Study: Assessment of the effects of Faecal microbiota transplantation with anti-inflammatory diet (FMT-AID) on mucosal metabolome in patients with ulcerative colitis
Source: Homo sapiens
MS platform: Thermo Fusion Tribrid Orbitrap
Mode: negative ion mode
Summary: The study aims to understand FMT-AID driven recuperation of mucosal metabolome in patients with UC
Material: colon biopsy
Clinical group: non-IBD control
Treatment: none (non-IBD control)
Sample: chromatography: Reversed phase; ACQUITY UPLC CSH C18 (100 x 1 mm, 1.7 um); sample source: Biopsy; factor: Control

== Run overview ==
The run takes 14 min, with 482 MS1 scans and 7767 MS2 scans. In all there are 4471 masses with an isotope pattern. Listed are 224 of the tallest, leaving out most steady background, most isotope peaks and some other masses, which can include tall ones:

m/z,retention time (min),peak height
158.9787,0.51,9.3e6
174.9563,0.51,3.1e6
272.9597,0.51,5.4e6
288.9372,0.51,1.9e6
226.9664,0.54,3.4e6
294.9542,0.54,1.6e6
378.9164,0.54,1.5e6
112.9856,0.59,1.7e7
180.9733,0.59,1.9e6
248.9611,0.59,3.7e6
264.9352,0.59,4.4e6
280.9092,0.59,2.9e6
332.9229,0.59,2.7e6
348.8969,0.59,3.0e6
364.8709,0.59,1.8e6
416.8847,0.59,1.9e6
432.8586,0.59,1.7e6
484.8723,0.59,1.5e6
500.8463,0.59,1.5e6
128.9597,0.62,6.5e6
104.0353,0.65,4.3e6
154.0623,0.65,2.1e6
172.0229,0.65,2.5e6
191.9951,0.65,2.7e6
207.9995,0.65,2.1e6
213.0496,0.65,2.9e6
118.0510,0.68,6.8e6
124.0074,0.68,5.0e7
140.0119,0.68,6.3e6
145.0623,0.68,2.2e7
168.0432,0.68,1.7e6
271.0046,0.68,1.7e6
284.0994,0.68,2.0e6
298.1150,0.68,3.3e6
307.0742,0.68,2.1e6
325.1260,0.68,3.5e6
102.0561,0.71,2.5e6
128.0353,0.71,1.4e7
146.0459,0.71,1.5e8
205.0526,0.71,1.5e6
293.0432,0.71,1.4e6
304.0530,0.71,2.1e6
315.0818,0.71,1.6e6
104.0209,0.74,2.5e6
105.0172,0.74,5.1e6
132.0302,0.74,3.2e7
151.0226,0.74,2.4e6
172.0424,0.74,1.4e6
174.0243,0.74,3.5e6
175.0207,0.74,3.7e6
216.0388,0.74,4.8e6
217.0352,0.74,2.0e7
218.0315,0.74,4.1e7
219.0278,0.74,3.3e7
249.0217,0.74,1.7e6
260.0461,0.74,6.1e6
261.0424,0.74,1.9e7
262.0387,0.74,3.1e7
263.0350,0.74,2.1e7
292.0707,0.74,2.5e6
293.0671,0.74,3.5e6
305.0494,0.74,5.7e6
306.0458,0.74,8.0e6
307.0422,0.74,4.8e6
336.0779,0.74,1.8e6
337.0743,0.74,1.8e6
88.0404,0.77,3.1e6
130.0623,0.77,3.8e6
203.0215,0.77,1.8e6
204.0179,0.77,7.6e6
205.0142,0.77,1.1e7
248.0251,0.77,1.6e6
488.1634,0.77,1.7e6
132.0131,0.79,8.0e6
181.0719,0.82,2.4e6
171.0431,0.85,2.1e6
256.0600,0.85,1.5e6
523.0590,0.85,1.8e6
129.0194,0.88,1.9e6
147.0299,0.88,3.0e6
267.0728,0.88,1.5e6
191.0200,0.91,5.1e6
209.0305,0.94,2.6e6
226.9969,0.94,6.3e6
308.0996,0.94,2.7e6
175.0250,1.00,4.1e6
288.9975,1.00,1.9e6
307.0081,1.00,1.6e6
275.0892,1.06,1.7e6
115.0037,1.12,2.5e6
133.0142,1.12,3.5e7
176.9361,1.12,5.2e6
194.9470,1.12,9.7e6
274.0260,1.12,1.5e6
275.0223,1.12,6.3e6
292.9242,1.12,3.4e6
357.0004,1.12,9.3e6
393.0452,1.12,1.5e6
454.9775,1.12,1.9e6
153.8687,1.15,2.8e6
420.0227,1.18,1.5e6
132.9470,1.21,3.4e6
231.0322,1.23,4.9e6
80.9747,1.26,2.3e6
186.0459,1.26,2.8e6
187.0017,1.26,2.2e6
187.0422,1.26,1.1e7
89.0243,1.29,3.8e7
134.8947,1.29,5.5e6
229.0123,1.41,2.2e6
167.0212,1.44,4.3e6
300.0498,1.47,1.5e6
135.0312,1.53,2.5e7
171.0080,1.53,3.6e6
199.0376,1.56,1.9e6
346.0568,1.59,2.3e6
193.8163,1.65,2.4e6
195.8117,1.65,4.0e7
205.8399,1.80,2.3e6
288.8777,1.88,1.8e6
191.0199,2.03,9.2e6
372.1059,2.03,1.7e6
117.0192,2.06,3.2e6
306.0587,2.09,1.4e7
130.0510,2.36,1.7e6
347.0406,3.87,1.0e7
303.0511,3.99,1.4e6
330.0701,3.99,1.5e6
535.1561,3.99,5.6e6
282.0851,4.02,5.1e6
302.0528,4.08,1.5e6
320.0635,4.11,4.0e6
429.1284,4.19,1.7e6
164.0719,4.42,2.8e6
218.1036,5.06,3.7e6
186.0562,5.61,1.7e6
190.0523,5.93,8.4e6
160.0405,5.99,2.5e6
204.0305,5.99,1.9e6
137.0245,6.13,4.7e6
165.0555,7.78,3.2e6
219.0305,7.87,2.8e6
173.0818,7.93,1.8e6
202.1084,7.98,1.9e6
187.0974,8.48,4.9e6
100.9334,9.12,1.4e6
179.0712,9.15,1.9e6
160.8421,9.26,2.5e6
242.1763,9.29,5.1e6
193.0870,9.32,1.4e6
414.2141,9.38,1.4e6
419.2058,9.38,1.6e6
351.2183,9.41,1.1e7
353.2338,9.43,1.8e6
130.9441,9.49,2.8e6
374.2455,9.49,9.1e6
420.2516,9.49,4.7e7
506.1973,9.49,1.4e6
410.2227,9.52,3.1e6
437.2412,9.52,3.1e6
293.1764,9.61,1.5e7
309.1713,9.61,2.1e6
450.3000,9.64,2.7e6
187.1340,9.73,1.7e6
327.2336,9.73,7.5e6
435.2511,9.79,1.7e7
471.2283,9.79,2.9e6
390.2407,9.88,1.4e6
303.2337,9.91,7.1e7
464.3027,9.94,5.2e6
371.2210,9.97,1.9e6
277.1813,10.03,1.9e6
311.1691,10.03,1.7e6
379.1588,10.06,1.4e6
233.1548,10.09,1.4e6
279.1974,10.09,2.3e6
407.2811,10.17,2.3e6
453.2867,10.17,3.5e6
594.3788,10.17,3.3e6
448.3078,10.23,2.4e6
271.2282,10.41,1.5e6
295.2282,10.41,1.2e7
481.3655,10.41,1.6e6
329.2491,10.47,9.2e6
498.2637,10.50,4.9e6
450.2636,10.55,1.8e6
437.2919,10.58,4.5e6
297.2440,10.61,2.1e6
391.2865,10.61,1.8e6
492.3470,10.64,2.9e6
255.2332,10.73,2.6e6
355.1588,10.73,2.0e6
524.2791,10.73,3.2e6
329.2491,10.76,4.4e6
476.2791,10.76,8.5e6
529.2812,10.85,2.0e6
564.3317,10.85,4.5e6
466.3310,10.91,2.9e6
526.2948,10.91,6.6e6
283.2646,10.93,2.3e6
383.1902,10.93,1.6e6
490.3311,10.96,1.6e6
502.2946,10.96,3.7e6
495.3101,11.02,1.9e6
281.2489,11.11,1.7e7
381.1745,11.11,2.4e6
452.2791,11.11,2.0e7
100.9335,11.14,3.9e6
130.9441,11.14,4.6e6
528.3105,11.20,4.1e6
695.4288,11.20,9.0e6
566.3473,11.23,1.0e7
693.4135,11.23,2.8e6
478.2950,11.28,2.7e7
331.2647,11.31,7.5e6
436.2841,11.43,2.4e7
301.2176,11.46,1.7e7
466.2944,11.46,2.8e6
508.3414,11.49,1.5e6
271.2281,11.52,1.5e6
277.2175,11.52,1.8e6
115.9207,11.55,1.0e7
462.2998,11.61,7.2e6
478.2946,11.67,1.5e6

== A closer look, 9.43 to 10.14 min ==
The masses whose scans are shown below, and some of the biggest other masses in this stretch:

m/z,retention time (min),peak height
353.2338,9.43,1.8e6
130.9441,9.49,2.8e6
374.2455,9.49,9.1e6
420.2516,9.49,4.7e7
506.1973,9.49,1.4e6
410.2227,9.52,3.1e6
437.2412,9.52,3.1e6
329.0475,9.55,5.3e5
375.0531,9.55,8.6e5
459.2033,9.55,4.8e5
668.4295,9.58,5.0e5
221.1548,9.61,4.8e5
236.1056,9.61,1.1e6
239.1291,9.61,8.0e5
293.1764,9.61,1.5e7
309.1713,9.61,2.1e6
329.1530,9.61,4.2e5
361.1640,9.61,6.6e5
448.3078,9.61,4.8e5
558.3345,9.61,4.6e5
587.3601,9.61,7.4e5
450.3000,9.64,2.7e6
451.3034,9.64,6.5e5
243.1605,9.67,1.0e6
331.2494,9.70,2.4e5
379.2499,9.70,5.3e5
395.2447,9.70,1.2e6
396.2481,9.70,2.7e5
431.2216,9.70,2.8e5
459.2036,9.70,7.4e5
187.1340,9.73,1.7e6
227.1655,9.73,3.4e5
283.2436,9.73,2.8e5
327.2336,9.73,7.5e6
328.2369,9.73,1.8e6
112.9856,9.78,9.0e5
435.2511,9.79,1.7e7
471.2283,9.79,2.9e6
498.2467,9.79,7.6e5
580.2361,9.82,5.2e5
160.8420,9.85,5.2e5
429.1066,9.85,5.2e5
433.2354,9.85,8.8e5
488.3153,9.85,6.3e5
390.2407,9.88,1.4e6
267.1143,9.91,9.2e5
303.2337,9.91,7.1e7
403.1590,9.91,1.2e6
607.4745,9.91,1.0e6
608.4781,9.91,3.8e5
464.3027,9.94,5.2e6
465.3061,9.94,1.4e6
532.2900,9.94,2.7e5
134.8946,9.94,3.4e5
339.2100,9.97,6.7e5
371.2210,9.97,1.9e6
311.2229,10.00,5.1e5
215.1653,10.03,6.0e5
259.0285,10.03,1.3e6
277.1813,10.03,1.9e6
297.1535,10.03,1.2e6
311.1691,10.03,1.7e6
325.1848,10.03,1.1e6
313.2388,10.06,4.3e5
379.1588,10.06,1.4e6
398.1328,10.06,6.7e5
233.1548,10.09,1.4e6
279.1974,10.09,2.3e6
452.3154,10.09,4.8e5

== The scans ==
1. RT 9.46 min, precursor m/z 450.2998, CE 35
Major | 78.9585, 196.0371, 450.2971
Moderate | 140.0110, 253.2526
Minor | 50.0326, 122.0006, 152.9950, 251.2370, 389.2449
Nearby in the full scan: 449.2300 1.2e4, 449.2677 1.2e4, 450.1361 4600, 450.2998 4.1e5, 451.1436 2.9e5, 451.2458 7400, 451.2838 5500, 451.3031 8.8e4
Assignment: Ion formula C22H45NO6P-; adduct and structure open. Estimated probability 1.00.
Fragment ions:
m/z 78.9585 O3P-
m/z 122.0006 C2H5NO3P-
m/z 140.0110 C2H7NO4P-
m/z 152.9950 C3H6O5P-
m/z 196.0371 C5H11NO5P-
m/z 251.2370 C17H31O-
m/z 253.2526 C17H33O-
m/z 389.2449 C20H38O5P- (C2H7NO lost)
m/z 450.2971 precursor

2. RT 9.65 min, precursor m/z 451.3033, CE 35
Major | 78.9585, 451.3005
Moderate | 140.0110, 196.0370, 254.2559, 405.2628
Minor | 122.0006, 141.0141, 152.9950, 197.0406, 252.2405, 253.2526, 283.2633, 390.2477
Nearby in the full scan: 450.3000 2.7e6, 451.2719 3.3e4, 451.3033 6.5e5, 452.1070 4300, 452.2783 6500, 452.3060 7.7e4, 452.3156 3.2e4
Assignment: Ion formula C22H45NO6P-; adduct and structure open. The selected precursor is its M+1 isotope peak. Estimated probability 0.95.

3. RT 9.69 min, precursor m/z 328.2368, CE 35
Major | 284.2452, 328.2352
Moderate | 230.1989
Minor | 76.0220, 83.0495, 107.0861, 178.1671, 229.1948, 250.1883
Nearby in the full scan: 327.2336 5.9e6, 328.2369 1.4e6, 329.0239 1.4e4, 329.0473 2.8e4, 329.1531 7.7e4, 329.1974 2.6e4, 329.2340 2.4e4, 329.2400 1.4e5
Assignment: Ion formula C22H31O2-; adduct and structure open. The selected precursor is its M+1 isotope peak.

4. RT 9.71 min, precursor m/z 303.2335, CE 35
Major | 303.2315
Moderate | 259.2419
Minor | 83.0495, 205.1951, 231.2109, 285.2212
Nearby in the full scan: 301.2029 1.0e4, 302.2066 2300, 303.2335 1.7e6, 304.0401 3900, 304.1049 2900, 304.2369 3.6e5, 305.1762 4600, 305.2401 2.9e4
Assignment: C20H32O2, [M-H]-: FA 20:4 or an isomer (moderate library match).
Fragment ions:
m/z 83.0495 C5H7O-
m/z 205.1951 C15H25- (C5H6O2 lost)
m/z 231.2109 C17H27- (C3H4O2 lost)
m/z 259.2419 C19H31- (CO2 lost)
m/z 285.2212 C20H29O- (H2O lost)
m/z 303.2315 precursor

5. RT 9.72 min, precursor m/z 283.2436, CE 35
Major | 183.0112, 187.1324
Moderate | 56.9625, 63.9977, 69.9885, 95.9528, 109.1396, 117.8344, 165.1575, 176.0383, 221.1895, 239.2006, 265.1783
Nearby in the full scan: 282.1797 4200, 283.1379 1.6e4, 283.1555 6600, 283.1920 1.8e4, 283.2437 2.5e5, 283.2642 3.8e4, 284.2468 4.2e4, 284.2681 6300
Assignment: Ion formula probably C21H31-. May be an in-source fragment.

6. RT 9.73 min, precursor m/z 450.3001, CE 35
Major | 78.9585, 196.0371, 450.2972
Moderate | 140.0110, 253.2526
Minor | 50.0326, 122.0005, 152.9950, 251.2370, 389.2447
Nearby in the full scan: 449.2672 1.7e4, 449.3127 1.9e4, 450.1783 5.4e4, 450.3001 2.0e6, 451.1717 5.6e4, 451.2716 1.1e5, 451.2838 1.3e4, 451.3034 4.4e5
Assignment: Ion formula C22H45NO6P-; adduct and structure open. Estimated probability 1.00.
Fragment ions:
m/z 78.9585 O3P-
m/z 122.0005 C2H5NO3P-
m/z 140.0110 C2H7NO4P-
m/z 152.9950 C3H6O5P-
m/z 196.0371 C5H11NO5P-
m/z 251.2370 C17H31O-
m/z 253.2526 C17H33O-
m/z 389.2447 C20H38O5P- (C2H7NO lost)
m/z 450.2972 precursor

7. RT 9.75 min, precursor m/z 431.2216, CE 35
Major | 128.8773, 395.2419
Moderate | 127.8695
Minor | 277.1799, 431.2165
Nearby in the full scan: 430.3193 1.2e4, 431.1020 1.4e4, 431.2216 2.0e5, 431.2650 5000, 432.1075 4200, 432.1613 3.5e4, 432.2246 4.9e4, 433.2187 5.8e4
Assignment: Ion formula probably C22H36ClO6-. This scan alone may not settle the call. Estimated probability 0.79.
Fragment ions:
m/z 277.1799 C17H25O3-
m/z 395.2419 C22H35O6- (HCl lost)
m/z 431.2165 precursor

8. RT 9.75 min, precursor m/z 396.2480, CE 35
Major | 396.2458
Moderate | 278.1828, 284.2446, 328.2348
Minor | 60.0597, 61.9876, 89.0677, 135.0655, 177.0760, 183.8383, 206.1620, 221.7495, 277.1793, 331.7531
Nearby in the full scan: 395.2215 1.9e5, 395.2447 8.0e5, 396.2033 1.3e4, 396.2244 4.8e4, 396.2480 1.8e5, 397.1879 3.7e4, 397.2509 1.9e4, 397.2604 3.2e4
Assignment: Ion formula C22H35O6-; adduct and structure open. The selected precursor is its M+1 isotope peak.

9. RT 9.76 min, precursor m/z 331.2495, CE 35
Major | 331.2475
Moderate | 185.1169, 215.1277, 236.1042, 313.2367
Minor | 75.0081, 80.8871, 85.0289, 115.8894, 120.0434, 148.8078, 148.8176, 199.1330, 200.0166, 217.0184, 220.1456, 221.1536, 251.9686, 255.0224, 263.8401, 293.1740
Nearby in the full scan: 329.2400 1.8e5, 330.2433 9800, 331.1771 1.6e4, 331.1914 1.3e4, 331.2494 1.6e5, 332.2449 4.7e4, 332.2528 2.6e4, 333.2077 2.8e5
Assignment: Ion formula probably C18H35O5-.

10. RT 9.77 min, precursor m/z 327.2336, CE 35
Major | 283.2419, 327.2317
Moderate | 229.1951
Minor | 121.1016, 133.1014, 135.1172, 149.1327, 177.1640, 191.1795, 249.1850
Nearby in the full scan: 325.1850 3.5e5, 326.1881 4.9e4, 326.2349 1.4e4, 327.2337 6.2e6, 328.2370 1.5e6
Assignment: [M-H]- of C22H32O2. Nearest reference: FA 22:6; the fit is partial.
Fragment ions:
m/z 121.1016 C9H13-
m/z 133.1014 C10H13-
m/z 135.1172 C10H15-
m/z 149.1327 C11H17-
m/z 177.1640 C13H21-
m/z 191.1795 C14H23-
m/z 229.1951 C17H25- (C5H6O2 lost)
m/z 249.1850 C16H25O2- (C6H6 lost)
m/z 283.2419 C21H31- (CO2 lost)
m/z 327.2317 precursor

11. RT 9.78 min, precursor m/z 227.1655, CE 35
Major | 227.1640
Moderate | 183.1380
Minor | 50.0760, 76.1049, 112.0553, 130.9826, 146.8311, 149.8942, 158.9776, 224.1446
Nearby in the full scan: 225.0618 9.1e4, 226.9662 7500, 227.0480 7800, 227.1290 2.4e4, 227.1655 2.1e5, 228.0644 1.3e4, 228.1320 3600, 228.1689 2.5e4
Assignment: Ion formula C13H23O3-; adduct and structure open.

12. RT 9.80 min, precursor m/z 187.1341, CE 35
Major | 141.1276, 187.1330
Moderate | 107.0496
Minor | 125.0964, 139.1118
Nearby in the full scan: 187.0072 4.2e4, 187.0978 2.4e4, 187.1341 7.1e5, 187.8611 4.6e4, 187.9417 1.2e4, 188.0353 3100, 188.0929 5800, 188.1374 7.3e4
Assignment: Ion formula C10H19O3-; adduct and structure open. Estimated probability 1.00.
Fragment ions:
m/z 107.0496 C7H7O-
m/z 125.0964 C8H13O- (C2H6O2 lost)
m/z 139.1118 C9H15O- (CH4O2 lost)
m/z 141.1276 C9H17O- (CH2O2 lost)
m/z 187.1330 precursor

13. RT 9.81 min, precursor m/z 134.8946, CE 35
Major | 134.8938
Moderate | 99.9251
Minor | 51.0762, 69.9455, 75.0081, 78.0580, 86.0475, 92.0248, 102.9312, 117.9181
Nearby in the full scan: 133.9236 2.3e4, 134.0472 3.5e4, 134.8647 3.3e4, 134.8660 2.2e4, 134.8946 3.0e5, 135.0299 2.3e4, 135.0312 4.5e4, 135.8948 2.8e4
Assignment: Reads as inorganic or metal-containing ion. Estimated probability 0.80.

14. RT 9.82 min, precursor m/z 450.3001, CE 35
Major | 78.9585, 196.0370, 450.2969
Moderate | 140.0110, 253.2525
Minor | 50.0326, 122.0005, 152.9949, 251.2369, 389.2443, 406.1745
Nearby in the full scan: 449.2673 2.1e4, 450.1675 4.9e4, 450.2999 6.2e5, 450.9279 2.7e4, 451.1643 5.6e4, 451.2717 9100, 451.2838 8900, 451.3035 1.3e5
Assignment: Ion formula C22H45NO6P-; adduct and structure open. Estimated probability 1.00.
Fragment ions:
m/z 78.9585 O3P-
m/z 122.0005 C2H5NO3P-
m/z 140.0110 C2H7NO4P-
m/z 152.9949 C3H6O5P-
m/z 196.0370 C5H11NO5P-
m/z 251.2369 C17H31O-
m/z 253.2525 C17H33O-
m/z 389.2443 C20H38O5P- (C2H7NO lost)
m/z 450.2969 precursor

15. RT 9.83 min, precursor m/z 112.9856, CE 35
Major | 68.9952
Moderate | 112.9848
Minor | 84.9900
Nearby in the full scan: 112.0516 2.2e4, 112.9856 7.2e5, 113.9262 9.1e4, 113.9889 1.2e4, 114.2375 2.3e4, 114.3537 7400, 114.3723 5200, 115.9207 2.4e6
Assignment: Ion C2F3O2-, likely [M-H]- of C2HF3O2; structure open. Estimated probability 0.98.
Fragment ions:
m/z 68.9952 CF3- (CO2 lost)
m/z 84.9900 CF3O- (CO lost)
m/z 112.9848 precursor
Structure candidates for C2HF3O2 [M-H]-, most likely first:
0.49 Trifluoroacetic acid, O=C(O)C(F)(F)F
0.17 2,2-difluoro-2-hydroxyacetyl fluoride, O=C(F)C(O)(F)F
0.03 difluoromethyl carbonofluoridate, O=C(F)OC(F)F
0.31 none of these

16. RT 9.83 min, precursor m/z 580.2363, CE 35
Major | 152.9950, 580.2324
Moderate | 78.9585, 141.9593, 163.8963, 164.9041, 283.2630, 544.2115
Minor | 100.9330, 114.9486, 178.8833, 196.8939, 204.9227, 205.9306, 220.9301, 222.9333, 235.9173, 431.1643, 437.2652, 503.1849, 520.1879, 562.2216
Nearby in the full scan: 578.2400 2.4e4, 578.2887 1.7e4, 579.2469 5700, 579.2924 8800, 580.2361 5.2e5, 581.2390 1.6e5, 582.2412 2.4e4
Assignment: Mass differences fit H2O to 562.2216, 2 H2O to 544.2115. No confident formula. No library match.

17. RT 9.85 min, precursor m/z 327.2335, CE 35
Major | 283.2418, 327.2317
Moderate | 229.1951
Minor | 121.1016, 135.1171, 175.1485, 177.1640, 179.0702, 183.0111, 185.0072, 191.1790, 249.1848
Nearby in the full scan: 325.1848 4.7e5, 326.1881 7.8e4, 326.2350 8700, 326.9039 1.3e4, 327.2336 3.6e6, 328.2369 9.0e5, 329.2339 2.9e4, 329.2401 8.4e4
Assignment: [M-H]- of C22H32O2. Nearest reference: FA 22:6; the fit is partial.
Fragment ions:
m/z 121.1016 C9H13-
m/z 135.1171 C10H15-
m/z 175.1485 C13H19-
m/z 177.1640 C13H21-
m/z 191.1790 C14H23-
m/z 229.1951 C17H25- (C5H6O2 lost)
m/z 249.1848 C16H25O2- (C6H6 lost)
m/z 283.2418 C21H31- (CO2 lost)
m/z 327.2317 precursor

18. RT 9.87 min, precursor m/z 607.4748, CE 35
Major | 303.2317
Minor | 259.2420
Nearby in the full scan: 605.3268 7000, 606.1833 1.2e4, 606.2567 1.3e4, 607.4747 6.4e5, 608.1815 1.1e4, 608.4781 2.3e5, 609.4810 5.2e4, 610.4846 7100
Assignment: Comes out with scan 4, and the two masses fit one molecule, C20H32O2, as [M-H]- there and [2M-H]- here. That would make the ion C40H63O4-.
Fragment ions:
m/z 259.2420 C19H31-
m/z 303.2317 C20H31O2-

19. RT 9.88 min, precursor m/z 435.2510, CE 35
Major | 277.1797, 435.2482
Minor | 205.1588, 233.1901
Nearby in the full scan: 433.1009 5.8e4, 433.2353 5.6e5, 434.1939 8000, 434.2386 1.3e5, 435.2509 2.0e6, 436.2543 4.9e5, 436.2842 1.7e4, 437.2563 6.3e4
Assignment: Ion C23H35N2O6-, likely [M-H]- of C23H36N2O6; structure open. Estimated probability 0.97.
Fragment ions:
m/z 205.1588 C14H21O-
m/z 233.1901 C16H25O-
m/z 277.1797 C17H25O3-
m/z 435.2482 precursor
Structure candidates for C23H36N2O6 [M-H]-, most likely first:
0.21 CC(C)(C)c1cc(CCC(=O)OCCNC(=O)C(=O)NCCO)cc(C(C)(C)C)c1O (in silico)
0.79 none of these

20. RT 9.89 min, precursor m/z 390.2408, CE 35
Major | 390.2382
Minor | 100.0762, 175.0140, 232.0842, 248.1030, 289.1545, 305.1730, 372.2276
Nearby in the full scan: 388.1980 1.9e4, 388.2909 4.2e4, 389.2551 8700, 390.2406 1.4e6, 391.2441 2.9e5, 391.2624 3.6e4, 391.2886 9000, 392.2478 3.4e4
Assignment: Ion C21H32N3O4-, likely [M-H]- of C21H33N3O4; structure open. Estimated probability 0.91.
Fragment ions:
m/z 100.0762 C5H10NO-
m/z 232.0842 C12H12N2O3-•
m/z 248.1030 C12H14N3O3-
m/z 289.1545 C16H21N2O3-
m/z 372.2276 C21H30N3O3- (H2O lost)
m/z 390.2382 precursor
Structure candidates for C21H33N3O4 [M-H]-, most likely first:
0.14 CC(C)(C)C(=O)Nc1cc(NC(=O)C(C)(C)C)c(O)c(NC(=O)C(C)(C)C)c1 (in silico)
0.06 CC(C)(C)NC(=O)c1cc(NC(=O)C(C)(C)C)c(O)c(NC(=O)C(C)(C)C)c1
0.03 CC(C)(C)NC(=O)c1cc(NC(=O)C(C)(C)C)cc(NC(=O)C(C)(C)C)c1O
0.77 none of these

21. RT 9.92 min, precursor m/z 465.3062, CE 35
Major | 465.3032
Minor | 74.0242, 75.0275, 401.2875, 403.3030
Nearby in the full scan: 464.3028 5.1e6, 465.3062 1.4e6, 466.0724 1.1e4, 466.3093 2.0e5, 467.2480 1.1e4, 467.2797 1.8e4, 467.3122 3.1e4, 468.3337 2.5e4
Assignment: Ion formula C26H42NO6-; adduct and structure open. The selected precursor is its M+1 isotope peak.

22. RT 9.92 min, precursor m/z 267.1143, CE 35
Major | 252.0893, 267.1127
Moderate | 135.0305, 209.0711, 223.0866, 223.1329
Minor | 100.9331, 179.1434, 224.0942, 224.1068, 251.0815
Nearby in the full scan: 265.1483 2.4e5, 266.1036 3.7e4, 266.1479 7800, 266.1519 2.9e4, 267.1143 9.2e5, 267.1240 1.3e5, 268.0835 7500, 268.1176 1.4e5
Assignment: Ion C16H15N2O2-, likely [M-H]- of C16H16N2O2; structure open. Estimated probability 0.97.
Fragment ions:
m/z 209.0711 C13H9N2O- (C3H6O lost)
m/z 223.0866 C14H11N2O- (C2H4O lost)
m/z 224.0942 C14H12N2O-•
m/z 224.1068 C15H14NO- (HNCO lost)
m/z 251.0815 C15H11N2O2- (CH4 lost)
m/z 252.0893 C15H12N2O2-•
m/z 267.1127 precursor
Structure candidates for C16H16N2O2 [M-H]-, most likely first:
0.24 CC1=CC(C)=NC1=C1C(=O)C(c2[nH]c(C)cc2C)C1=O
0.14 CC1=CC(C)N2C(=O)C3=C4C(C)=CC(C)N4C(=O)C3=C12
0.04 C=C1C=C(C)c2cc3c(C)cc(O)nc3c(O)c2N1C
0.58 none of these

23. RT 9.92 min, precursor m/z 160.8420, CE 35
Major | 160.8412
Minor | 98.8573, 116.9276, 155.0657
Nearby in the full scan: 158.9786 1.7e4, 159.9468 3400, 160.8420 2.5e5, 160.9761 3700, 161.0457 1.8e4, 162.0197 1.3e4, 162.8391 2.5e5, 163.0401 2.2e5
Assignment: Reads as inorganic or metal-containing ion. This scan alone may not settle the call. Estimated probability 0.78.

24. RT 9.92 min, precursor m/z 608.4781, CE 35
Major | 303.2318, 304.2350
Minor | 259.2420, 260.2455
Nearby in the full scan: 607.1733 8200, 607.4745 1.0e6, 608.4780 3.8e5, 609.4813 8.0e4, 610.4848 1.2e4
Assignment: Ion formula C40H63O4-; adduct and structure open. The selected precursor is its M+1 isotope peak. Estimated probability 0.98.

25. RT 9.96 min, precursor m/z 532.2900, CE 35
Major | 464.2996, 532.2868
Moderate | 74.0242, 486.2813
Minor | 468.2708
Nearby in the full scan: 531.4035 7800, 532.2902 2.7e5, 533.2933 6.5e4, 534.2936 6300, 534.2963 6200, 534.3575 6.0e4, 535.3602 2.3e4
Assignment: Tentatively glycocholic acid, CC(CCC(=O)NCC(=O)O)C1CCC2C3C(O)CC4CC(O)CCC4(C)C3CC(O)C12C or a related isomer (C26H43NO6, [M-H+HCOONa]-). Another ion of the same compound would help confirm this. Estimated probability 0.69.
Fragment ions:
m/z 74.0242 C2H4NO2-
m/z 464.2996 C26H42NO6- (CHNaO2 lost)
m/z 468.2708 C26H39NNaO5- (CH2O2 + H2O lost)
m/z 486.2813 C26H41NNaO6- (CH2O2 lost)
m/z 532.2868 precursor

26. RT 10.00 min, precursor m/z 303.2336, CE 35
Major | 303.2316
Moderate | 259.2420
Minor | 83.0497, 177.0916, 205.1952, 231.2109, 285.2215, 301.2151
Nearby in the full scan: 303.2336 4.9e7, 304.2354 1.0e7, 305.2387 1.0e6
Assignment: [M-H]- of C20H32O2. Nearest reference: FA 20:4; the fit is partial.
Fragment ions:
m/z 83.0497 C5H7O-
m/z 177.0916 C11H13O2-
m/z 205.1952 C15H25- (C5H6O2 lost)
m/z 231.2109 C17H27- (C3H4O2 lost)
m/z 259.2420 C19H31- (CO2 lost)
m/z 285.2215 C20H29O- (H2O lost)
m/z 303.2316 precursor

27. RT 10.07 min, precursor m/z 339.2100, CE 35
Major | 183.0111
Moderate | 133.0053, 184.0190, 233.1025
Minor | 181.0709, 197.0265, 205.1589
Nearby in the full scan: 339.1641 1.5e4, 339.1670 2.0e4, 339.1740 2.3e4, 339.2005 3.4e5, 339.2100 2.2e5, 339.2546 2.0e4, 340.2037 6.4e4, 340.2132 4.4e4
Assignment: This mass peaks at the same time as that of scan 4, and the two masses fit one molecule, C20H32O2, as [M-H]- there and [M+Cl]- here. The ion is then C20H32ClO2-.

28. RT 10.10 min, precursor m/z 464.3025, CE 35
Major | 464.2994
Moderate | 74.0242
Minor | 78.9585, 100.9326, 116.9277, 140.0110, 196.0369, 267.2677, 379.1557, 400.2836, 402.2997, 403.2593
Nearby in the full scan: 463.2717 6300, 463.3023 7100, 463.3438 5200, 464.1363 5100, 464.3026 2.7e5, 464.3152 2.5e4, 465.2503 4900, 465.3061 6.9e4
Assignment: Elutes with scan 25, and together they fit one molecule, C26H43NO6, as [M-H+HCOONa]- there and [M-H]- here. [M-H]- of C26H43NO6: glycocholic acid, CC(CCC(=O)NCC(=O)O)C1CCC2C3C(O)CC4CC(O)CCC4(C)C3CC(O)C12C, or an isomer much like it. Estimated probability 0.93.
Fragment ions:
m/z 74.0242 C2H4NO2-
m/z 140.0110 C6H4O4-•
m/z 196.0369 C9H8O5-•
m/z 267.2677 C18H35O-
m/z 400.2836 C25H38NO3- (CH2O2 + H2O lost)
m/z 402.2997 C25H40NO3- (CH2O3 lost)
m/z 464.2994 precursor
Structure candidates for C26H43NO6 [M-H]-, most likely first:
0.12 glycocholic acid, CC(CCC(=O)NCC(=O)O)C1CCC2C3C(O)CC4CC(O)CCC4(C)C3CC(O)C12C
0.12 CC(CCC(=O)NCC(=O)O)C1CCC2C3CC(O)C4CC(O)CCC4(C)C3CC(O)C12C
0.10 CC(CCC(=O)NCC(=O)O)C1CCC2C3(O)CCC4CC(O)CCC4(C)C3CC(O)C12C
0.09 glycohyocholic acid, CC(CCC(=O)NCC(=O)O)C1CCC2C3C(O)C(O)C4CC(O)CCC4(C)C3CCC12C
0.06 CC(CCC(=O)NCC(=O)O)C1CCC2C3C(O)CC4CC(O)CCC4(C)C3CC(C)C12O
0.51 none of these

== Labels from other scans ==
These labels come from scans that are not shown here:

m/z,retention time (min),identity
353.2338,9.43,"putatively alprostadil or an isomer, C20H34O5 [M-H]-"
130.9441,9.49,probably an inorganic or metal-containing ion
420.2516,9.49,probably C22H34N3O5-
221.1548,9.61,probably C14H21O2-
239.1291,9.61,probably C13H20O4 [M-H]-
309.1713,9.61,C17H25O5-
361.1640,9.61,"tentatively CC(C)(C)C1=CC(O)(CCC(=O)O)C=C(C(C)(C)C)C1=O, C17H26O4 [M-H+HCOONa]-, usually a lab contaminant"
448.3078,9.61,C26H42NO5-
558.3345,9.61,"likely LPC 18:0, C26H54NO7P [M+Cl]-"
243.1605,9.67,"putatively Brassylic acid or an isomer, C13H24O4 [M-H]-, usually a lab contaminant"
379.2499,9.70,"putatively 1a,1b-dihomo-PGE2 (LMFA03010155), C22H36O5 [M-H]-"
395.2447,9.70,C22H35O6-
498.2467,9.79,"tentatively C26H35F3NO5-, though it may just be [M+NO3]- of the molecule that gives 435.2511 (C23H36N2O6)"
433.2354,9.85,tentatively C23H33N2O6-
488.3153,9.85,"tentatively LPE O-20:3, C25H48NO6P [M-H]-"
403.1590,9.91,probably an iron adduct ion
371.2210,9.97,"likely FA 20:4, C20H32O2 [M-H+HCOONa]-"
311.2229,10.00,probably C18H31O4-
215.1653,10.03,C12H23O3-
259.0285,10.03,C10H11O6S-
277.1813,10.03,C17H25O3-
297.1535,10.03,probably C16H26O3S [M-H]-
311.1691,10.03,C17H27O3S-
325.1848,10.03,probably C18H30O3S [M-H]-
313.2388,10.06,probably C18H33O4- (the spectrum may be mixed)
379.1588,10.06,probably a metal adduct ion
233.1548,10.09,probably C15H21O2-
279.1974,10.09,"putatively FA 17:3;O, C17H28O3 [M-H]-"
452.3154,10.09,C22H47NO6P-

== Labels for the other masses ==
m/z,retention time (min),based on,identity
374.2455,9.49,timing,probably [M-H]- of the molecule that gives 420.2516 (C21H33N3O3)
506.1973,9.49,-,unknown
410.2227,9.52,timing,probably [M+Cl]- of the molecule that gives 420.2516 (C21H33N3O3)
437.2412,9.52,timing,probably [M+NO3]- of the molecule that gives 420.2516 (C21H33N3O3)
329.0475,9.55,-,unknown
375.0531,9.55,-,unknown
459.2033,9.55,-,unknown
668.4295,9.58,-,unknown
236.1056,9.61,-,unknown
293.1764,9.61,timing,"probably [M-H]- of the molecule that gives 361.1640 (tentatively CC(C)(C)C1=CC(O)(CCC(=O)O)C=C(C(C)(C)C)C1=O), usually a lab contaminant"
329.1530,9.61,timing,"probably [M+Cl]- of the molecule that gives 361.1640 (tentatively CC(C)(C)C1=CC(O)(CCC(=O)O)C=C(C(C)(C)C)C1=O), usually a lab contaminant"
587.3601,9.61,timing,"probably [2M-H]- of the molecule that gives 361.1640 (tentatively CC(C)(C)C1=CC(O)(CCC(=O)O)C=C(C(C)(C)C)C1=O), usually a lab contaminant"
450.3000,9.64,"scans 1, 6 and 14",C22H45NO6P-
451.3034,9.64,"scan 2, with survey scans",probably an isotope peak of 450.3000
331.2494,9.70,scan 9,tentatively C18H35O5-
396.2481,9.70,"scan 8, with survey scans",probably an isotope peak of 395.2447
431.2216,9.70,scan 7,tentatively C22H36ClO6-
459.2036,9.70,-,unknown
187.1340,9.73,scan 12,C10H19O3-
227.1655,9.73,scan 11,probably C13H23O3-
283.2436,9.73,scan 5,tentatively C21H31-
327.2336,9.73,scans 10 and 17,"tentatively FA 22:6 or an isomer, C22H32O2 [M-H]-"
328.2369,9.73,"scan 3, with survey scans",probably an isotope peak of 327.2336
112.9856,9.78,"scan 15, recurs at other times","probably C2HF3O2 [M-H]- (perhaps background, or a peak's tail)"
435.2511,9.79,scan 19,probably C23H36N2O6 [M-H]-
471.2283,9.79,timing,probably [M+Cl]- of the molecule that gives 435.2511 (C23H36N2O6)
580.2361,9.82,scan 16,unknown
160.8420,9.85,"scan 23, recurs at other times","probably an inorganic or metal-containing ion (perhaps background, or a peak's tail)"
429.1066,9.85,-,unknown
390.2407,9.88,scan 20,probably C21H33N3O4 [M-H]-
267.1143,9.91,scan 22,probably C16H16N2O2 [M-H]-
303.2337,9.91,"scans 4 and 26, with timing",probably [M-H]- of the molecule that gives 371.2210 (likely FA 20:4)
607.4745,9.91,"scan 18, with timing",probably [2M-H]- of the molecule that gives 371.2210 (likely FA 20:4)
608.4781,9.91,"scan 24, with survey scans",probably an isotope peak of 607.4745
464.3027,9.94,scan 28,"glycocholic acid or an isomer, C26H43NO6 [M-H]-"
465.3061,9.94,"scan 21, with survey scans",probably an isotope peak of 464.3027
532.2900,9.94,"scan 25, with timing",probably [M-H+HCOONa]- of the molecule that gives 464.3027 (glycocholic acid or an isomer)
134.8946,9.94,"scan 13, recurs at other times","probably an inorganic or metal-containing ion (perhaps background, or a peak's tail)"
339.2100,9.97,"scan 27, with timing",probably [M+Cl]- of the molecule that gives 371.2210 (likely FA 20:4)
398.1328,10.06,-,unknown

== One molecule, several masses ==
- At 9.49 min, 4 masses probably come from one molecule, C21H33N3O3: 420.2516 [M+HCOO]-, 374.2455 [M-H]-, 410.2227 [M+Cl]- and 437.2412 [M+NO3]-.
- At 9.61 min, 4 masses probably come from one molecule, tentatively CC(C)(C)C1=CC(O)(CCC(=O)O)C=C(C(C)(C)C)C1=O (C17H26O4), usually a lab contaminant: 361.1640 [M-H+HCOONa]-, 293.1764 [M-H]-, 329.1530 [M+Cl]- and 587.3601 [2M-H]-.
- At 9.79 min, 2 masses probably come from one molecule, C23H36N2O6: 435.2511 [M-H]- and 471.2283 [M+Cl]-.
- At 9.94 min, 2 masses probably come from one molecule, glycocholic acid or an isomer (C26H43NO6): 464.3027 [M-H]- and 532.2900 [M-H+HCOONa]-.
- At 9.97 min, 4 masses probably come from one molecule, likely FA 20:4 (C20H32O2): 371.2210 [M-H+HCOONa]-, 303.2337 [M-H]-, 339.2100 [M+Cl]- and 607.4745 [2M-H]-.